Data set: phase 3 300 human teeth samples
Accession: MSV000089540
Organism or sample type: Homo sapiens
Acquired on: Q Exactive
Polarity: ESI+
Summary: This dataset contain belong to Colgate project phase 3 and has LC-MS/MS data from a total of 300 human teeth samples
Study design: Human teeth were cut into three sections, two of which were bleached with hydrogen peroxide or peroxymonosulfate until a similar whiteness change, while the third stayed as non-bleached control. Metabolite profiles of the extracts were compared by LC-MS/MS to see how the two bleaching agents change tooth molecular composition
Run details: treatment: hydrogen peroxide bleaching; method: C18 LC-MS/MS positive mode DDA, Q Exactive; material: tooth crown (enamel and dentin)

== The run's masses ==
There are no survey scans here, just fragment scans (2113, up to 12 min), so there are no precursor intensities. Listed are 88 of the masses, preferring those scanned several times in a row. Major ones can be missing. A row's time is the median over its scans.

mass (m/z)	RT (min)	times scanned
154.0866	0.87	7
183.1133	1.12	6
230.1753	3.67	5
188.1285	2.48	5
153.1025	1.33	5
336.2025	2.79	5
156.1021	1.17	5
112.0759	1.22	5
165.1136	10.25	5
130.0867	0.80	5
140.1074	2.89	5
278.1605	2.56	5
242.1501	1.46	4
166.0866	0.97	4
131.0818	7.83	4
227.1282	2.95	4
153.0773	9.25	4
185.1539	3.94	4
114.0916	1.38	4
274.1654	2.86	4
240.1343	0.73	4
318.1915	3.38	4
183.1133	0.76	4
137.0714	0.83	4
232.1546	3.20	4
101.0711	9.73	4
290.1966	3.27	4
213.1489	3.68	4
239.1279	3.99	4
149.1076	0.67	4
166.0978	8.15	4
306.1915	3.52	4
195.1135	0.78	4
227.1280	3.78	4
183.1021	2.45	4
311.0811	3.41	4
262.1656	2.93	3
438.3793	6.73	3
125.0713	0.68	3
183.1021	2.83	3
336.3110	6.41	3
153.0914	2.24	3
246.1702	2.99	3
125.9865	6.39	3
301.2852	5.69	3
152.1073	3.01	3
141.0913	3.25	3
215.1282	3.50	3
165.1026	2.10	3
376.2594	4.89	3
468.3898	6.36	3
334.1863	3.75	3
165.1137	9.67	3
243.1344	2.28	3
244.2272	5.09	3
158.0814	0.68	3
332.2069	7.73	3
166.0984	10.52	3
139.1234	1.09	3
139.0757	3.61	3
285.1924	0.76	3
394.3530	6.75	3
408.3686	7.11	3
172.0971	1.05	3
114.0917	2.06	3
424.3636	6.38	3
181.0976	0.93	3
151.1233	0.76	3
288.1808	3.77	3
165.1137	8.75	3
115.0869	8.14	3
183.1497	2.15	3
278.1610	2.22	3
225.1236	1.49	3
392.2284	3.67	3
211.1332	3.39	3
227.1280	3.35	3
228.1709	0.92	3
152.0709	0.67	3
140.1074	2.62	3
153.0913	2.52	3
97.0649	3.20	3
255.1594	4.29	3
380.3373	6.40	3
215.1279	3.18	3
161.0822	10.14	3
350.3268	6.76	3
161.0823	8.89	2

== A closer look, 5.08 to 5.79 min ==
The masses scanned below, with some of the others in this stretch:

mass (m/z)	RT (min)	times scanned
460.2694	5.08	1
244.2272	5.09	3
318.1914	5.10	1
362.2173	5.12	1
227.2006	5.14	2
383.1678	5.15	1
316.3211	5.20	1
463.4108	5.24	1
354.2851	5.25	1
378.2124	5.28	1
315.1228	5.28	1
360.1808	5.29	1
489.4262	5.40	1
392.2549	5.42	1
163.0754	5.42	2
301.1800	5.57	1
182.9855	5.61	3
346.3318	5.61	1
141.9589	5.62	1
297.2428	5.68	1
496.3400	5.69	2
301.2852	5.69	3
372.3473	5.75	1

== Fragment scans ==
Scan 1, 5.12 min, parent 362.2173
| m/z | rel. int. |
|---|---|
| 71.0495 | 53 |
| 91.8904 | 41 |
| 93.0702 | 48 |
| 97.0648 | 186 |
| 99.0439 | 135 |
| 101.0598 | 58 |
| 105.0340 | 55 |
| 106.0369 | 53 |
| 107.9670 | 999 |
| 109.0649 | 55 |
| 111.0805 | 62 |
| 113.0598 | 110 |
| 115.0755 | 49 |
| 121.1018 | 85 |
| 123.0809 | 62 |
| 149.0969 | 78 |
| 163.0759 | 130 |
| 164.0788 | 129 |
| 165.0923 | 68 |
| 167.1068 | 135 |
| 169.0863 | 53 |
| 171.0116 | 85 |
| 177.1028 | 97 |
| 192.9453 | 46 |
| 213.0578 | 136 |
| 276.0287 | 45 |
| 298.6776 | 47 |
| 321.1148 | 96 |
The ion is C17H32NO7+. A better scan would help confirm this. Much of the strong signal is not assigned to this ion.

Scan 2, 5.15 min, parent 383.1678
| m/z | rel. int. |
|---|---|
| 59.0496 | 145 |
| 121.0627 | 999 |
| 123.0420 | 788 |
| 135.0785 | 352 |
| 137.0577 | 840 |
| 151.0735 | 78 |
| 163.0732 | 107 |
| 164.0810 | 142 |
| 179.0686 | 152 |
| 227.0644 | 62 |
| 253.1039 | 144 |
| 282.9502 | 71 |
C17H28NaO8+; most likely C17H28O8 as [M+Na]+. No structure assigned. A better scan would help confirm this. (p = 0.82).
Annotated peaks: 59.0496: C3H7O+; 121.0627: C6H10NaO+; 123.0420: C5H8NaO2+; 135.0785: C7H12NaO+; 137.0577: C6H10NaO2+; 151.0735: C7H12NaO2+; 163.0732: C8H12NaO2+; 179.0686: C8H12NaO3+

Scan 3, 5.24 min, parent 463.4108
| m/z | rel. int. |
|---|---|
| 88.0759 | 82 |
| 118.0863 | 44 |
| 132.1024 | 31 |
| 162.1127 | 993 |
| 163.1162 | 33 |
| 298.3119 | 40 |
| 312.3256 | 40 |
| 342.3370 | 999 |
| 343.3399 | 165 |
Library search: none. Candidate ion formulas, none certain: C25H55N2O5+, score 0.57. Assuming C25H55N2O5+: assigned ions: 342.3370 C21H44NO2+, 312.3256 C20H42NO+, 298.3119 C19H40NO+, 162.1127 C7H16NO3+, 118.0863 C5H12NO2+, 88.0759 C4H10NO+.

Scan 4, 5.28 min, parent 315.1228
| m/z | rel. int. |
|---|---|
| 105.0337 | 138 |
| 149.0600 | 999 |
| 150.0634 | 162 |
[M+H]+ of C18H18O5, probably Diethylene glycol dibenzoate, O=C(OCCOCCOC(=O)c1ccccc1)c1ccccc1. (p = 0.84).
Possible structures for C18H18O5 [M+H]+ (probability): Diethylene glycol dibenzoate, O=C(OCCOCCOC(=O)c1ccccc1)c1ccccc1: 0.84; something else: 0.16
Annotated peaks: 105.0337: C7H5O+ benzoyl; 149.0600: C9H9O2+ (*CCOC(=O)c1ccccc1)

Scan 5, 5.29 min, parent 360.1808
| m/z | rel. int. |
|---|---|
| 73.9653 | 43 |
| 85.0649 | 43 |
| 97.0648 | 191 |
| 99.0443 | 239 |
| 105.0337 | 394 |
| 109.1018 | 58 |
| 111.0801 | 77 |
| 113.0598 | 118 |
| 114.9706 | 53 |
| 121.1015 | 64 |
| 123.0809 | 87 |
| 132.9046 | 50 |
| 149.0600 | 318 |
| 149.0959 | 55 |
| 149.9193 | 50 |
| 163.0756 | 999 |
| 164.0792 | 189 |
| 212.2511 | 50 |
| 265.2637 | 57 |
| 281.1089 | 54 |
[M+NH4]+ of C20H22O5; probably Di(propylene glycol) dibenzoate, CC(COCC(C)OC(=O)c1ccccc1)OC(=O)c1ccccc1 or a near isomer. (p = 0.74). Likely class: Benzene and substituted derivatives.
Possible structures for C20H22O5 [M+NH4]+ (probability): Di(propylene glycol) dibenzoate, CC(COCC(C)OC(=O)c1ccccc1)OC(=O)c1ccccc1: 0.29; 2-(2-benzoyloxypropoxy)propyl benzoate, CC(COC(=O)c1ccccc1)OCC(C)OC(=O)c1ccccc1: 0.11; 2-(1-benzoyloxypropan-2-yloxy)propyl benzoate, CC(COC(=O)c1ccccc1)OC(C)COC(=O)c1ccccc1: 0.04; 3-(3-benzoyloxypropoxy)propyl benzoate, O=C(OCCCOCCCOC(=O)c1ccccc1)c1ccccc1: 0.04; something else: 0.52
Annotated peaks: 85.0649: C5H9O+; 97.0648: C6H9O+; 99.0443: C5H7O2+; 105.0337: C7H5O+; 109.1018: C8H13+; 111.0801: C7H11O+; 113.0598: C6H9O2+; 121.1015: C9H13+; 123.0809: C8H11O+; 149.0600: C9H9O2+; 149.0959: C10H13O+; 163.0756: C10H11O2+

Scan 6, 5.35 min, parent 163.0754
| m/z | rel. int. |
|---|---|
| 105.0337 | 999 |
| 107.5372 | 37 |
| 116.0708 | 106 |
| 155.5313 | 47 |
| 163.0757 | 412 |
C10H11O2+; most likely C10H10O2 as [M+H]+. No structure assigned. A better scan would help confirm this. (p = 0.81).
Possible structures for C10H10O2 [M+H]+ (probability): Allyl benzoate, C=CCOC(=O)c1ccccc1: 0.23; 1-hexa-1,3,5-triynoxybutan-2-ol, C#CC#CC#COCC(O)CC: 0.09; Benzoylacetone, CC(=O)CC(=O)c1ccccc1: 0.06; something else: 0.62
Annotated peaks: 105.0337: C7H5O+ loss of C3H6O; 163.0757: C10H11O2+ precursor

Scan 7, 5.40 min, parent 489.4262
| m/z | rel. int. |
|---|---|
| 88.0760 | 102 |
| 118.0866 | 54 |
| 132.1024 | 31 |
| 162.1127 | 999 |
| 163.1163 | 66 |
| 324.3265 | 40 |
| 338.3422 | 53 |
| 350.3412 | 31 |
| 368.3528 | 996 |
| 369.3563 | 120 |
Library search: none. Candidate ion formulas, none certain: C27H57N2O5+, score 0.79. Assuming C27H57N2O5+: assigned product ions: 368.3528 C23H46NO2+, 338.3422 C22H44NO+, 324.3265 C21H42NO+, 162.1127 C7H16NO3+, 118.0866 C5H12NO2+, 88.0760 C4H10NO+.

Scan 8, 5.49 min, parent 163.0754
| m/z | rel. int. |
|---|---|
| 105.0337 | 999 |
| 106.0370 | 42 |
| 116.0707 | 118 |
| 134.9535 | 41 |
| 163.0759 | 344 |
C10H11O2+; most likely C10H10O2 as [M+H]+. No structure assigned. (p = 0.84).
Possible structures for C10H10O2 [M+H]+ (probability): Allyl benzoate, C=CCOC(=O)c1ccccc1: 0.25; Benzoylacetone, CC(=O)CC(=O)c1ccccc1: 0.10; 1-(7-methoxycyclohepta-1,3,4,6-tetraen-1-yl)ethanone, COC1=CC=C=CC=C1C(C)=O: 0.09; something else: 0.56
Annotated peaks: 105.0337: C7H5O+ loss of C3H6O; 163.0759: C10H11O2+ precursor

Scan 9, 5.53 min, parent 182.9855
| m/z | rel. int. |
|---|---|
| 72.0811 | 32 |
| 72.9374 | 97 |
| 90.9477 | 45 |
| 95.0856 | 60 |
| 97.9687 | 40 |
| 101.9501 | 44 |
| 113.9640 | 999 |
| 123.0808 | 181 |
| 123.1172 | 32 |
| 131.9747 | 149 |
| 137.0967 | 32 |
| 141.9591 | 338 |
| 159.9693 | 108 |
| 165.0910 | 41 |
Reads as inorganic or metal-containing ion. (p = 0.80)

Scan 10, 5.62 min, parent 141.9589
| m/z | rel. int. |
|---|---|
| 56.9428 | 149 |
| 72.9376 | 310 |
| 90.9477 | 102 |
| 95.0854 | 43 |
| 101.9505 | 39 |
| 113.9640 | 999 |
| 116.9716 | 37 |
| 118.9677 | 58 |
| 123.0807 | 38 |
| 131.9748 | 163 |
Reads as inorganic or metal-containing ion. (p = 0.80)

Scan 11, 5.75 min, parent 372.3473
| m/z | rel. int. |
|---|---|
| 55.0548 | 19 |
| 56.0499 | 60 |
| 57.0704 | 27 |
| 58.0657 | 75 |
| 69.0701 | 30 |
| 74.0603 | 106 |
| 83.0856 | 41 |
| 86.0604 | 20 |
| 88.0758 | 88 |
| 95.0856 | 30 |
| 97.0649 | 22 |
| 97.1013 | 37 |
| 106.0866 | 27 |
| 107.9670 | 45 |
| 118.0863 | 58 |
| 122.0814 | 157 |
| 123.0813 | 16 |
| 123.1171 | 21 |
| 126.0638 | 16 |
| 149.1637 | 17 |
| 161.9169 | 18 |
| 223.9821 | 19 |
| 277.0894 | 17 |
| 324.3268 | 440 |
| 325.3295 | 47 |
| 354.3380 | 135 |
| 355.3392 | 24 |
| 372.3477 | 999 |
Tentatively N,N-bis(2-hydroxyethyl)octadec-9-en-1-amine oxide, CCCCCCCCC=CCCCCCCCC[N+]([O-])(CCO)CCO or a related isomer (C22H45NO3, [M+H]+). (p = 0.54).
Annotated peaks: 55.0548: C4H7+; 56.0499: C3H6N+; 57.0704: C4H9+; 58.0657: C3H8N+; 69.0701: C5H9+; 74.0603: C3H8NO+; 83.0856: C6H11+; 86.0604: C4H8NO+; 88.0758: C4H10NO+; 95.0856: C7H11+; 97.0649: C6H9O+; 97.1013: C7H13+; 106.0866: C4H12NO2+; 118.0863: C5H12NO2+; 122.0814: C4H12NO3+; 123.1171: C9H15+; 324.3268: C21H42NO+ loss of CH4O2; 354.3380: C22H44NO2+ loss of H2O; 372.3477: C22H46NO3+ precursor

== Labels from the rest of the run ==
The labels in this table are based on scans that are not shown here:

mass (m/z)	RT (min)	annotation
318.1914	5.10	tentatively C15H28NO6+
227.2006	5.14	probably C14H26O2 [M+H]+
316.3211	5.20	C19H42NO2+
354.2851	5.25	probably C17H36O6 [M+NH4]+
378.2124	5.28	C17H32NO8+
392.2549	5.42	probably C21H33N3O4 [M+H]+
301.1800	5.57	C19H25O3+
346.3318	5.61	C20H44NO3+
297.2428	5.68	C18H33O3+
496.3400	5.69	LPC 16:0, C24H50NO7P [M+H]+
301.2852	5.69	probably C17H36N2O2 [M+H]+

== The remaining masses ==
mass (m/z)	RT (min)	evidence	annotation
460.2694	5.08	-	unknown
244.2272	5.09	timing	probably [M+NH4]+ of the molecule that gives 227.2006 (C14H26O2)
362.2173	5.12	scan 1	probably C17H32NO7+ (the spectrum may be mixed)
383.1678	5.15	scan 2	probably C17H28O8 [M+Na]+
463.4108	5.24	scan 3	unknown
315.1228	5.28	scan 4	likely Diethylene glycol dibenzoate, C18H18O5 [M+H]+, usually a lab contaminant
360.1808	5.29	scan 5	likely Di(propylene glycol) dibenzoate or an isomer, C20H22O5 [M+NH4]+, usually a lab contaminant
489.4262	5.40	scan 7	unknown
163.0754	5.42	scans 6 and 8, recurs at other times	probably C10H10O2 [M+H]+ (perhaps background, or a peak's tail)
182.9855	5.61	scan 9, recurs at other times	probably an inorganic or metal-containing ion (perhaps background, or a peak's tail)
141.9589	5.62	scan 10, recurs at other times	probably an inorganic or metal-containing ion (perhaps background, or a peak's tail)
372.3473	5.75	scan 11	tentatively N,N-bis(2-hydroxyethyl)octadec-9-en-1-amine oxide or an isomer, C22H45NO3 [M+H]+, usually a lab contaminant

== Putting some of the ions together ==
- At 5.14 min, 2 masses probably come from one molecule, C14H26O2: 227.2006 [M+H]+ and 244.2272 [M+NH4]+.